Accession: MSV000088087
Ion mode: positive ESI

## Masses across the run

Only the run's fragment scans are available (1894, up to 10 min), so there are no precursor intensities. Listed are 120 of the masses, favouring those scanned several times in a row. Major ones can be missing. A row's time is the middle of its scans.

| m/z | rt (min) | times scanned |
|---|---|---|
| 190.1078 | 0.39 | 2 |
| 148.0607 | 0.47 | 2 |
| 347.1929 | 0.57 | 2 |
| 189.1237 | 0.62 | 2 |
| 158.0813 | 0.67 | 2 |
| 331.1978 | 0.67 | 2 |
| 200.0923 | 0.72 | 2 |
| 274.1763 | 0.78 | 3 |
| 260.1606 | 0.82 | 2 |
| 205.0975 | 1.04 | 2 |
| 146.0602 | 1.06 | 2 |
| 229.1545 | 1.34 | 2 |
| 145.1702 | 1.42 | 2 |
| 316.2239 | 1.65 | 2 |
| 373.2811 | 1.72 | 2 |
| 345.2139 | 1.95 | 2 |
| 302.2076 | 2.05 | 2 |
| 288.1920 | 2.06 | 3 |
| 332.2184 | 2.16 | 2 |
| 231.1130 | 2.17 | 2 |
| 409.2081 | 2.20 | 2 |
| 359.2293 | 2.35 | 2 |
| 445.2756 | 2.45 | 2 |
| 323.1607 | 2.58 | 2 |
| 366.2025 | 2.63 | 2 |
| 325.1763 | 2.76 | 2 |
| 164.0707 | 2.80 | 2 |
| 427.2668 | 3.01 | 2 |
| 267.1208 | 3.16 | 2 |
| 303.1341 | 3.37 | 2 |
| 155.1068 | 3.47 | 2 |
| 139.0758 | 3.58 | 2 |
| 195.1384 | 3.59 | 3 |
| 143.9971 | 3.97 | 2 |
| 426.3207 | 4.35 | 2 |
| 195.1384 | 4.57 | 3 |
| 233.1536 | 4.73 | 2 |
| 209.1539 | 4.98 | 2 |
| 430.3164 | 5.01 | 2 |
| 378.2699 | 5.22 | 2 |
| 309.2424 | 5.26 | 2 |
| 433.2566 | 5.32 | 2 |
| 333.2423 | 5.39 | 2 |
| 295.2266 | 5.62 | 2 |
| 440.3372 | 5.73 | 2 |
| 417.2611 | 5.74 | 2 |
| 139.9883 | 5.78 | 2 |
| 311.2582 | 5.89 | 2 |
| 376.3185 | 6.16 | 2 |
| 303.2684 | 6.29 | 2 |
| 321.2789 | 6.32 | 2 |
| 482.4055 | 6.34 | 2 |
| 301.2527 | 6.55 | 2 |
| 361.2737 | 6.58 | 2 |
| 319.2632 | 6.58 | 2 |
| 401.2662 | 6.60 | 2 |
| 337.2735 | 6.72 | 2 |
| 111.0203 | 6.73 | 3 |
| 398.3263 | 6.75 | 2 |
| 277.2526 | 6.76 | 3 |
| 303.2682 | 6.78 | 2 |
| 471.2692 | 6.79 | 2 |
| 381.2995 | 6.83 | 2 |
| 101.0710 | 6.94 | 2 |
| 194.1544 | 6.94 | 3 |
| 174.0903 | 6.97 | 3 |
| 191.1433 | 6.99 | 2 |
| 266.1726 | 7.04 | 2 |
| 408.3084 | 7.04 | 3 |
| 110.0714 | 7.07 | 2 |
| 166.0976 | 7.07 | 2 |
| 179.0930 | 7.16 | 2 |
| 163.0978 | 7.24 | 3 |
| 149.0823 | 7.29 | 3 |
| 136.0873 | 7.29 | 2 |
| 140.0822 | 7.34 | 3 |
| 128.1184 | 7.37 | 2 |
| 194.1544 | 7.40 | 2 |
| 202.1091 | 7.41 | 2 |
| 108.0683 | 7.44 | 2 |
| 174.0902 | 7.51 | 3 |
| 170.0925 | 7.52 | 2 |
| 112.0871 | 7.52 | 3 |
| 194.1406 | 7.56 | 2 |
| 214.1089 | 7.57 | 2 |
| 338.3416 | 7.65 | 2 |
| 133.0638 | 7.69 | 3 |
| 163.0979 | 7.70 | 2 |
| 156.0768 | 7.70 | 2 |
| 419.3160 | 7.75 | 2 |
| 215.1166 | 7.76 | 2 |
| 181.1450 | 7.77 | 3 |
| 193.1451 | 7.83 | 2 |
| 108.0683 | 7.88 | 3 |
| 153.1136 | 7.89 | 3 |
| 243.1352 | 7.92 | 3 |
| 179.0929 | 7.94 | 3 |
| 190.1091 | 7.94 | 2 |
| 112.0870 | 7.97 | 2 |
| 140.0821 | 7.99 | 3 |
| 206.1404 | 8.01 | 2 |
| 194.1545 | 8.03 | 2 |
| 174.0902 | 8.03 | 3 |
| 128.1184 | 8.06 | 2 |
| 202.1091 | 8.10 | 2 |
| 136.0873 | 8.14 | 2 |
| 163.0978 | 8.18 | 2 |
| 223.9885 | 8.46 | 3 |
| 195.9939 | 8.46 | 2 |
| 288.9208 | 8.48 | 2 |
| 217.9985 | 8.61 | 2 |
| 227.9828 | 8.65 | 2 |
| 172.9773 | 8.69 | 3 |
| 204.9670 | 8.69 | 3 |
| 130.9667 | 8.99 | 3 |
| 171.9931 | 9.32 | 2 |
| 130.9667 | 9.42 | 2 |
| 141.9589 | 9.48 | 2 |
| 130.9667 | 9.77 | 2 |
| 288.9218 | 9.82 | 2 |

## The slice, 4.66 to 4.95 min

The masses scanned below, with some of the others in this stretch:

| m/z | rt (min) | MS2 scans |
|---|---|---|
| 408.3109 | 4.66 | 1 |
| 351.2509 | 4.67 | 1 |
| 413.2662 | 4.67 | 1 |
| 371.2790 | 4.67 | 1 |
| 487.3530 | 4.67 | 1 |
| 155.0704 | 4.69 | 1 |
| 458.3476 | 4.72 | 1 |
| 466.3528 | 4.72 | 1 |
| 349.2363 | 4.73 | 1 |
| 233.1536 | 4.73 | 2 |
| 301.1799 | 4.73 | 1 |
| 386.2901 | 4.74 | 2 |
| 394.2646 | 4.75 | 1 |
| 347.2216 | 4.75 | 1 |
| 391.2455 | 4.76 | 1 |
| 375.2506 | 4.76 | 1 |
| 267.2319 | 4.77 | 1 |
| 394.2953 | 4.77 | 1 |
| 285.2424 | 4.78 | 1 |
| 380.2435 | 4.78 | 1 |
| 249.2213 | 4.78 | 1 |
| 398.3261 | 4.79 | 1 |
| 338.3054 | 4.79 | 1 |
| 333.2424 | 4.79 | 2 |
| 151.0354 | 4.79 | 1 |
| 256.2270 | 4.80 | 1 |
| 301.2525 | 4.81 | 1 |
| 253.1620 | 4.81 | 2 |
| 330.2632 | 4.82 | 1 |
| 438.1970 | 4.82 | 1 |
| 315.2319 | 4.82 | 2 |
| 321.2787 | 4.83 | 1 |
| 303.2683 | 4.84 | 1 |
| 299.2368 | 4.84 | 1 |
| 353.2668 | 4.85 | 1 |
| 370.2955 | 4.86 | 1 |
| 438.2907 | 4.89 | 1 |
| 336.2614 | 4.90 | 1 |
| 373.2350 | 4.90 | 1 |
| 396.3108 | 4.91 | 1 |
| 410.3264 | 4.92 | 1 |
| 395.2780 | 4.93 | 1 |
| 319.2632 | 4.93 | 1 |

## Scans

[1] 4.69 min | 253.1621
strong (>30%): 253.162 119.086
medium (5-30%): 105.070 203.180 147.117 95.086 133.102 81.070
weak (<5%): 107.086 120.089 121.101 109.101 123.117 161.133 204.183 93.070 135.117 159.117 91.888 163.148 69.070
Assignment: Best ion formula, uncertain: C15H25OS+.
Peak formulas, by exact mass:
- 69.070 C5H9+
- 81.070 C6H9+
- 93.070 C7H9+
- 95.086 C7H11+
- 105.070 C8H9+
- 107.086 C8H11+
- 109.101 C8H13+
- 119.086 C9H11+
- 121.101 C9H13+
- 123.117 C9H15+
- 133.102 C10H13+
- 135.117 C10H15+
- 147.117 C11H15+
- 159.117 C12H15+
- 161.133 C12H17+ loss of C3H8OS
- 163.148 C12H19+ loss of C3H6OS
- 203.180 C15H23+ loss of H2OS
- 253.162 C15H25OS+ (precursor)

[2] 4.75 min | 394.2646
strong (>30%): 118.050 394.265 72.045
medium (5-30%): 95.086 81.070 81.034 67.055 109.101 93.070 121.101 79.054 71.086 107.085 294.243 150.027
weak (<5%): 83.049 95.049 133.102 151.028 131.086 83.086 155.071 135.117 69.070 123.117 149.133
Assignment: Composition C21H38NaO5+; not identified further. What was isolated is the M+1 isotope of that ion.

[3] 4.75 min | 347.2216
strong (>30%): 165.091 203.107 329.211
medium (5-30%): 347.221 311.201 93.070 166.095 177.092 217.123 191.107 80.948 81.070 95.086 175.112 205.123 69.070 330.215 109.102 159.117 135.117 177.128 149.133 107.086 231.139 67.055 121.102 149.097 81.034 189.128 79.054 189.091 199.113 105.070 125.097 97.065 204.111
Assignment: Composition C21H31O4+; not identified further.
Peak formulas, by exact mass:
- 67.055 C5H7+
- 69.070 C5H9+
- 79.054 C6H7+
- 81.034 C5H5O+
- 81.070 C6H9+
- 93.070 C7H9+
- 95.086 C7H11+
- 97.065 C6H9O+
- 105.070 C8H9+
- 107.086 C8H11+
- 109.102 C8H13+
- 121.102 C9H13+
- 125.097 C8H13O+
- 135.117 C10H15+
- 149.097 C10H13O+
- 149.133 C11H17+
- 159.117 C12H15+
- 165.091 C10H13O2+
- 175.112 C12H15O+
- 177.092 C11H13O2+
- 177.128 C12H17O+
- 189.091 C12H13O2+
- 189.128 C13H17O+
- 191.107 C12H15O2+
- 199.113 C14H15O+
- 203.107 C13H15O2+
- 205.123 C13H17O2+
- 217.123 C14H17O2+
- 231.139 C15H19O2+
- 311.201 C21H27O2+ loss of 2 H2O
- 329.211 C21H29O3+ loss of H2O
- 347.221 C21H31O4+ (precursor)

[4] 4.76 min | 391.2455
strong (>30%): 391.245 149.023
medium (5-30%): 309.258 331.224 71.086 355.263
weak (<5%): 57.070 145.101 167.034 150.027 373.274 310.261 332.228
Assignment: Ion C21H36NaO5+, likely [M+Na]+ of C21H36O5; structure open.
Peak formulas, by exact mass:
- 57.070 C4H9+
- 71.086 C5H11+
- 145.101 C11H13+
- 149.023 C8H5O3+
- 167.034 C8H7O4+
- 331.224 C19H32NaO3+ loss of C2H4O2
- 391.245 C21H36NaO5+ (precursor)

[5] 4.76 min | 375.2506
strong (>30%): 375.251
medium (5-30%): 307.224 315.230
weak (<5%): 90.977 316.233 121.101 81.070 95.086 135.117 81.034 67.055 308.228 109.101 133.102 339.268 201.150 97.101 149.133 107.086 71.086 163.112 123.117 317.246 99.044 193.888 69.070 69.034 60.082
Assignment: Ion C21H36NaO4+, likely [M+Na]+ of C21H36O4; structure open.
Peak formulas, by exact mass:
- 67.055 C5H7+
- 69.034 C4H5O+
- 69.070 C5H9+
- 71.086 C5H11+
- 81.034 C5H5O+
- 81.070 C6H9+
- 95.086 C7H11+
- 97.101 C7H13+
- 99.044 C5H7O2+
- 107.086 C8H11+
- 109.101 C8H13+
- 121.101 C9H13+
- 123.117 C9H15+
- 133.102 C10H13+
- 135.117 C10H15+
- 149.133 C11H17+
- 163.112 C11H15O+
- 201.150 C11H21O3+
- 307.224 C17H32NaO3+ loss of C4H4O
- 315.230 C19H32NaO2+ loss of C2H4O2
- 317.246 C19H34NaO2+ loss of C2H2O2
- 375.251 C21H36NaO4+ (precursor)

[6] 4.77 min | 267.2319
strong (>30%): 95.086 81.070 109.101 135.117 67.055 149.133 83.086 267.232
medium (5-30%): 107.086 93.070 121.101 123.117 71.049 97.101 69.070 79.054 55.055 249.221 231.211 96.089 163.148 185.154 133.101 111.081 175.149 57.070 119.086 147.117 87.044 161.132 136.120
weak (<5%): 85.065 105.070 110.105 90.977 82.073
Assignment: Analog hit: FA 18:2;O | [M+H-H2O]+ | delta -12.0000 | -C. That gives C17H31O2+. The formula is firmer than the structure.
Peak formulas, by exact mass:
- 55.055 C4H7+
- 57.070 C4H9+
- 67.055 C5H7+
- 69.070 C5H9+
- 71.049 C4H7O+
- 79.054 C6H7+
- 81.070 C6H9+
- 83.086 C6H11+
- 85.065 C5H9O+
- 93.070 C7H9+
- 95.086 C7H11+
- 97.101 C7H13+
- 105.070 C8H9+
- 107.086 C8H11+
- 109.101 C8H13+
- 111.081 C7H11O+
- 119.086 C9H11+
- 121.101 C9H13+
- 123.117 C9H15+
- 133.101 C10H13+
- 135.117 C10H15+
- 149.133 C11H17+
- 163.148 C12H19+
- 249.221 C17H29O+ loss of H2O
- 267.232 C17H31O2+ (precursor)

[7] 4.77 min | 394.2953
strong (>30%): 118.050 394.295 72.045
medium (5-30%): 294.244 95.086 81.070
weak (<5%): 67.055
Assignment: Best ion formula, uncertain: C23H40NO4+.
Peak formulas, by exact mass:
- 67.055 C5H7+
- 72.045 C3H6NO+
- 81.070 C6H9+
- 95.086 C7H11+
- 118.050 C4H8NO3+
- 294.244 C18H32NO2+
- 394.295 C23H40NO4+ (precursor)

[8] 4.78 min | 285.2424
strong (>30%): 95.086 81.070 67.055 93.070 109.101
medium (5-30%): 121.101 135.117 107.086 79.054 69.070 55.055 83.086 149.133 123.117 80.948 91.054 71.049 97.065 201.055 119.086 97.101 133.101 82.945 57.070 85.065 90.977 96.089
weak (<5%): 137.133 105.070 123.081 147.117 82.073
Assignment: Composition C17H33O3+; not identified further.
Peak formulas, by exact mass:
- 55.055 C4H7+
- 57.070 C4H9+
- 67.055 C5H7+
- 69.070 C5H9+
- 71.049 C4H7O+
- 79.054 C6H7+
- 81.070 C6H9+
- 83.086 C6H11+
- 85.065 C5H9O+
- 91.054 C7H7+
- 93.070 C7H9+
- 95.086 C7H11+
- 97.065 C6H9O+
- 97.101 C7H13+
- 105.070 C8H9+
- 107.086 C8H11+
- 109.101 C8H13+
- 119.086 C9H11+
- 121.101 C9H13+
- 123.081 C8H11O+
- 123.117 C9H15+
- 133.101 C10H13+
- 135.117 C10H15+
- 137.133 C10H17+
- 147.117 C11H15+
- 149.133 C11H17+

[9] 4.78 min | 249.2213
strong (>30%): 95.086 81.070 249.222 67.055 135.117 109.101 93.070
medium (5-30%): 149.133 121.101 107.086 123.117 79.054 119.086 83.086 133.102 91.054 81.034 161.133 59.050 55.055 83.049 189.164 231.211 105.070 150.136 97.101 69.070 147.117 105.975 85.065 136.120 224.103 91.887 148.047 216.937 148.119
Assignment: Composition C17H29O+; not identified further.
Peak formulas, by exact mass:
- 55.055 C4H7+
- 59.050 C3H7O+
- 67.055 C5H7+
- 69.070 C5H9+
- 79.054 C6H7+
- 81.034 C5H5O+
- 81.070 C6H9+
- 83.049 C5H7O+
- 83.086 C6H11+
- 85.065 C5H9O+
- 91.054 C7H7+
- 93.070 C7H9+
- 95.086 C7H11+
- 97.101 C7H13+
- 105.070 C8H9+
- 107.086 C8H11+
- 109.101 C8H13+
- 119.086 C9H11+
- 121.101 C9H13+
- 123.117 C9H15+
- 133.102 C10H13+
- 135.117 C10H15+
- 147.117 C11H15+
- 149.133 C11H17+
- 161.133 C12H17+ loss of C5H12O
- 189.164 C14H21+ loss of C3H8O
- 231.211 C17H27+ loss of H2O
- 249.222 C17H29O+ (precursor)

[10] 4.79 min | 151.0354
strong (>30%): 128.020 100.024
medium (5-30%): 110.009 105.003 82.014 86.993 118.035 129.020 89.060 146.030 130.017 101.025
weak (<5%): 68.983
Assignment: Reads as magnesium adduct ion (MgC5H7N2O2+).

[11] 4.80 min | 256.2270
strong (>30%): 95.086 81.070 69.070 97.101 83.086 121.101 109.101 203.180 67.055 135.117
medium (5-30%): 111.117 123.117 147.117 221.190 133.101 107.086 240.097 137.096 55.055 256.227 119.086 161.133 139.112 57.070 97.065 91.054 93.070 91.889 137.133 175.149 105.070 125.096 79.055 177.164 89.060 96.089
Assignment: Composition C15H30NO2+; not identified further.
Peak formulas, by exact mass:
- 55.055 C4H7+
- 57.070 C4H9+
- 67.055 C5H7+
- 69.070 C5H9+
- 79.055 C6H7+
- 81.070 C6H9+
- 83.086 C6H11+
- 91.054 C7H7+
- 93.070 C7H9+
- 95.086 C7H11+
- 97.065 C6H9O+
- 97.101 C7H13+
- 105.070 C8H9+
- 107.086 C8H11+
- 109.101 C8H13+
- 111.117 C8H15+
- 119.086 C9H11+
- 121.101 C9H13+
- 123.117 C9H15+
- 125.096 C8H13O+
- 133.101 C10H13+
- 135.117 C10H15+
- 137.096 C9H13O+
- 137.133 C10H17+
- 139.112 C9H15O+
- 161.133 C12H17+
- 175.149 C13H19+
- 177.164 C13H21+
- 203.180 C15H23+ loss of 2 H2O + NH3
- 221.190 C15H25O+ loss of H2O + NH3
- 256.227 C15H30NO2+ (precursor)

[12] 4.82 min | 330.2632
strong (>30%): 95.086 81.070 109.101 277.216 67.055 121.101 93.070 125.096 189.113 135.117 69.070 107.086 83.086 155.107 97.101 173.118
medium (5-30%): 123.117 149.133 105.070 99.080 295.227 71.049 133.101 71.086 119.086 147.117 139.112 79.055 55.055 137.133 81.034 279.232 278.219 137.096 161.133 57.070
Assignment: Ion C18H36NO4+, likely [M+NH4]+ of C18H32O4; structure open.
Peak formulas, by exact mass:
- 55.055 C4H7+
- 57.070 C4H9+
- 67.055 C5H7+
- 69.070 C5H9+
- 71.049 C4H7O+
- 71.086 C5H11+
- 79.055 C6H7+
- 81.034 C5H5O+
- 81.070 C6H9+
- 83.086 C6H11+
- 93.070 C7H9+
- 95.086 C7H11+
- 97.101 C7H13+
- 99.080 C6H11O+
- 105.070 C8H9+
- 107.086 C8H11+
- 109.101 C8H13+
- 119.086 C9H11+
- 121.101 C9H13+
- 123.117 C9H15+
- 125.096 C8H13O+
- 133.101 C10H13+
- 135.117 C10H15+
- 137.096 C9H13O+
- 137.133 C10H17+
- 139.112 C9H15O+
- 147.117 C11H15+
- 149.133 C11H17+
- 155.107 C9H15O2+
- 161.133 C12H17+
- 173.118 C9H17O3+
- 189.113 C9H17O4+
- 277.216 C18H29O2+ loss of 2 H2O + NH3
- 295.227 C18H31O3+ loss of H2O + NH3

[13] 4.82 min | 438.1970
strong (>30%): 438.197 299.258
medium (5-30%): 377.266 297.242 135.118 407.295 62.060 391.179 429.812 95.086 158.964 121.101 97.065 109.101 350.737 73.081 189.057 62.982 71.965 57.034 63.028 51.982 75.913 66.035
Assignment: Fragments with one fitting formula: 135.118 C10H15+, 121.101 C9H13+, 109.101 C8H13+, 97.065 C6H9O+, 95.086 C7H11+, 62.060 C2H8NO+, 57.034 C3H5O+.

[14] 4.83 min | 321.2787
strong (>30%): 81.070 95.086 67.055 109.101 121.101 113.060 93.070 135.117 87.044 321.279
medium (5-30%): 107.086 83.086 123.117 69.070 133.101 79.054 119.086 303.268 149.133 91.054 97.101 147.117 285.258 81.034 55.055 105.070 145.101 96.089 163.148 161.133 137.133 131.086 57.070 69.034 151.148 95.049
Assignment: Composition C21H37O2+; not identified further.
Peak formulas, by exact mass:
- 55.055 C4H7+
- 57.070 C4H9+
- 67.055 C5H7+
- 69.034 C4H5O+
- 69.070 C5H9+
- 79.054 C6H7+
- 81.034 C5H5O+
- 81.070 C6H9+
- 83.086 C6H11+
- 87.044 C4H7O2+
- 91.054 C7H7+
- 93.070 C7H9+
- 95.049 C6H7O+
- 95.086 C7H11+
- 97.101 C7H13+
- 105.070 C8H9+
- 107.086 C8H11+
- 109.101 C8H13+
- 113.060 C6H9O2+
- 119.086 C9H11+
- 121.101 C9H13+
- 123.117 C9H15+
- 131.086 C10H11+
- 133.101 C10H13+
- 135.117 C10H15+
- 137.133 C10H17+
- 145.101 C11H13+
- 147.117 C11H15+
- 149.133 C11H17+
- 151.148 C11H19+
- 161.133 C12H17+
- 163.148 C12H19+
- 285.258 C21H33+ loss of 2 H2O
- 303.268 C21H35O+ loss of H2O
- 321.279 C21H37O2+ (precursor)

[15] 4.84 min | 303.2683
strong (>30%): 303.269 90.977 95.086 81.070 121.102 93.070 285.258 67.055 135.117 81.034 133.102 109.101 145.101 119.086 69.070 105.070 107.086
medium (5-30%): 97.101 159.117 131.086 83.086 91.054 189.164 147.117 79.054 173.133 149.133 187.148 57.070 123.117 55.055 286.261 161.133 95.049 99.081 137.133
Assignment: Composition C21H35O+; not identified further.
Possible structures for C21H34O [M+H]+ (probability):
- 2-[(8Z,11Z)-heptadeca-8,11-dienyl]furan, CCCCCC=CCC=CCCCCCCCc1ccco1 0.11
- other 0.89
Peak formulas, by exact mass:
- 55.055 C4H7+
- 57.070 C4H9+
- 67.055 C5H7+
- 69.070 C5H9+
- 79.054 C6H7+
- 81.034 C5H5O+
- 81.070 C6H9+
- 83.086 C6H11+
- 91.054 C7H7+
- 93.070 C7H9+
- 95.049 C6H7O+
- 95.086 C7H11+
- 97.101 C7H13+
- 99.081 C6H11O+
- 105.070 C8H9+
- 107.086 C8H11+
- 109.101 C8H13+
- 119.086 C9H11+
- 121.102 C9H13+
- 123.117 C9H15+
- 131.086 C10H11+
- 133.102 C10H13+
- 135.117 C10H15+
- 137.133 C10H17+
- 145.101 C11H13+
- 147.117 C11H15+
- 149.133 C11H17+
- 159.117 C12H15+
- 161.133 C12H17+
- 173.133 C13H17+
- 187.148 C14H19+
- 189.164 C14H21+
- 285.258 C21H33+ loss of H2O
- 303.269 C21H35O+ (precursor)

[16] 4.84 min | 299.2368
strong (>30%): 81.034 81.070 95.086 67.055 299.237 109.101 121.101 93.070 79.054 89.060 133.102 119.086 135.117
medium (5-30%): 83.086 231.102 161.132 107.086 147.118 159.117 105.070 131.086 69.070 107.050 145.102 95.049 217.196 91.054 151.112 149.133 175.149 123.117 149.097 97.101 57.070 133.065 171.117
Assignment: Composition C21H31O+; not identified further.
Peak formulas, by exact mass:
- 57.070 C4H9+
- 67.055 C5H7+
- 69.070 C5H9+
- 79.054 C6H7+
- 81.034 C5H5O+
- 81.070 C6H9+
- 83.086 C6H11+
- 91.054 C7H7+
- 93.070 C7H9+
- 95.049 C6H7O+
- 95.086 C7H11+
- 97.101 C7H13+
- 105.070 C8H9+
- 107.050 C7H7O+
- 107.086 C8H11+
- 109.101 C8H13+
- 119.086 C9H11+
- 121.101 C9H13+
- 123.117 C9H15+
- 131.086 C10H11+
- 133.065 C9H9O+
- 133.102 C10H13+
- 135.117 C10H15+
- 145.102 C11H13+
- 147.118 C11H15+
- 149.097 C10H13O+
- 149.133 C11H17+
- 151.112 C10H15O+
- 159.117 C12H15+
- 161.132 C12H17+
- 171.117 C13H15+
- 175.149 C13H19+
- 217.196 C16H25+ loss of C5H6O
- 299.237 C21H31O+ (precursor)

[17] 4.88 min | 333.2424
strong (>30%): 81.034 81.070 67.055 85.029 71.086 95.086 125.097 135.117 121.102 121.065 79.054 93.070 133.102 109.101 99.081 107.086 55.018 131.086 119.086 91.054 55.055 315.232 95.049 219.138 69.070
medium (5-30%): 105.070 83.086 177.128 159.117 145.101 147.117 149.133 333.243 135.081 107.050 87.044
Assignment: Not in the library, but it fragments like FA 18:4 offset by +56.0262 = +C3H4O. So [M+H]+ of C21H32O3. The scaffold is a hypothesis.
Peak formulas, by exact mass:
- 55.055 C4H7+
- 67.055 C5H7+
- 69.070 C5H9+
- 71.086 C5H11+
- 79.054 C6H7+
- 81.034 C5H5O+
- 81.070 C6H9+
- 83.086 C6H11+
- 91.054 C7H7+
- 93.070 C7H9+
- 95.049 C6H7O+
- 95.086 C7H11+
- 99.081 C6H11O+
- 105.070 C8H9+
- 107.086 C8H11+
- 109.101 C8H13+
- 119.086 C9H11+
- 121.102 C9H13+
- 125.097 C8H13O+
- 131.086 C10H11+
- 133.102 C10H13+
- 135.081 C9H11O+
- 135.117 C10H15+
- 145.101 C11H13+
- 147.117 C11H15+
- 149.133 C11H17+
- 177.128 C12H17O+
- 315.232 C21H31O2+ loss of H2O
- 333.243 C21H33O3+ (precursor)

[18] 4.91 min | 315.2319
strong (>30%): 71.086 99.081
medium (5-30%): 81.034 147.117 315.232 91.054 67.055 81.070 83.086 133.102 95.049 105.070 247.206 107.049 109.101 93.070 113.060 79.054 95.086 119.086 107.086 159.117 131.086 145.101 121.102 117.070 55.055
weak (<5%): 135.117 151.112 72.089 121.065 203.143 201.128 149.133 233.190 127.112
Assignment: Comes out with scan 17, and the two masses fit one molecule, C21H32O3, as [M+H]+ there and [M+H-H2O]+ here. So this ion is probably C21H31O2+.
Peak formulas, by exact mass:
- 55.055 C4H7+
- 67.055 C5H7+
- 71.086 C5H11+
- 79.054 C6H7+
- 81.034 C5H5O+
- 81.070 C6H9+
- 83.086 C6H11+
- 91.054 C7H7+
- 93.070 C7H9+
- 95.049 C6H7O+
- 95.086 C7H11+
- 99.081 C6H11O+
- 105.070 C8H9+
- 107.049 C7H7O+
- 107.086 C8H11+
- 109.101 C8H13+
- 113.060 C6H9O2+
- 117.070 C9H9+
- 119.086 C9H11+
- 121.065 C8H9O+
- 121.102 C9H13+
- 127.112 C8H15O+
- 131.086 C10H11+
- 133.102 C10H13+
- 135.117 C10H15+
- 145.101 C11H13+
- 147.117 C11H15+
- 149.133 C11H17+
- 151.112 C10H15O+
- 159.117 C12H15+
- 201.128 C14H17O+
- 203.143 C14H19O+
- 233.190 C16H25O+ loss of C5H6O
- 247.206 C17H27O+ loss of C4H4O
- 315.232 C21H31O2+ (precursor)

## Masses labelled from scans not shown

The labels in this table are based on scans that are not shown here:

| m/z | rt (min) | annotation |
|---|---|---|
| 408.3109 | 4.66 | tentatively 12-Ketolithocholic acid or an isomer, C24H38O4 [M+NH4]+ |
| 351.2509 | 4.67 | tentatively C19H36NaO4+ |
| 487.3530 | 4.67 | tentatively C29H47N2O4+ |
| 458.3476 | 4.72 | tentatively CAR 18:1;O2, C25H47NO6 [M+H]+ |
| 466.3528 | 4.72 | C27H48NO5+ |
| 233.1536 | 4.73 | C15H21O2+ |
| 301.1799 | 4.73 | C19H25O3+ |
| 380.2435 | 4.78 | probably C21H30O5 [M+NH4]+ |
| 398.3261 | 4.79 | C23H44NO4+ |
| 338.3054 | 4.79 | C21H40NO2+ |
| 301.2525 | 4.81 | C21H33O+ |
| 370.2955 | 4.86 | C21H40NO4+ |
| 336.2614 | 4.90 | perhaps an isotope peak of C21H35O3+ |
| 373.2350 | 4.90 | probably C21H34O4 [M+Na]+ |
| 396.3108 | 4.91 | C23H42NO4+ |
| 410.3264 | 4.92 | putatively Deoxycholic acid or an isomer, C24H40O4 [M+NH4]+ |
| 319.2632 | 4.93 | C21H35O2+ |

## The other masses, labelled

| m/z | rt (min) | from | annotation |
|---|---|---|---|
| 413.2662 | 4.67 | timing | probably [M+Na]+ of the molecule that gives 408.3109 (tentatively 12-Ketolithocholic acid or an isomer) |
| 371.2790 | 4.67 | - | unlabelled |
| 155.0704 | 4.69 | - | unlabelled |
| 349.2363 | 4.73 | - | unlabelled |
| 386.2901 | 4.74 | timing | probably [M+NH4]+ of the molecule that gives 391.2455 (C21H36O5) |
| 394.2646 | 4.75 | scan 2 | perhaps an isotope peak of C21H38NaO5+ |
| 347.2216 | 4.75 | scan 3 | C21H31O4+ |
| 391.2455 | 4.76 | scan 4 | probably C21H36O5 [M+Na]+ |
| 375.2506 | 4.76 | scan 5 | probably C21H36O4 [M+Na]+ |
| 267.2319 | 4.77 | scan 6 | C17H31O2+ |
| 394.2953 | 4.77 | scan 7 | tentatively C23H40NO4+ |
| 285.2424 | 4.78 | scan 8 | C17H33O3+ |
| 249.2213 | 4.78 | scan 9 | C17H29O+ |
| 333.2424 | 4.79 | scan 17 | probably C21H32O3 [M+H]+ |
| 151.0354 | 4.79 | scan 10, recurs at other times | probably a magnesium adduct ion (perhaps background, or a peak's tail) |
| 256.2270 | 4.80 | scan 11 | C15H30NO2+ |
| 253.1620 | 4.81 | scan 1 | tentatively C15H25OS+ |
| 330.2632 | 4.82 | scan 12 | probably C18H32O4 [M+NH4]+ |
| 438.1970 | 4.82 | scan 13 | unlabelled |
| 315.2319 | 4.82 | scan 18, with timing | probably [M+H-H2O]+ of the molecule that gives 333.2424 (C21H32O3) |
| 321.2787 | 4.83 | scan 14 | C21H37O2+ |
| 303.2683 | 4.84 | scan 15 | C21H35O+ |
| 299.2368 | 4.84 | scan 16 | C21H31O+ |
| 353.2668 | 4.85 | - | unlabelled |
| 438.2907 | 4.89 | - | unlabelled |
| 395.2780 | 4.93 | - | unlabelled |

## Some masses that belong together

- At 4.66 min, 2 masses probably come from one molecule, tentatively 12-Ketolithocholic acid or an isomer (C24H38O4): 408.3109 [M+NH4]+ and 413.2662 [M+Na]+.
- At 4.76 min, 2 masses probably come from one molecule, C21H36O5: 391.2455 [M+Na]+ and 386.2901 [M+NH4]+.
- At 4.79 min, 2 masses probably come from one molecule, C21H32O3: 333.2424 [M+H]+ and 315.2319 [M+H-H2O]+.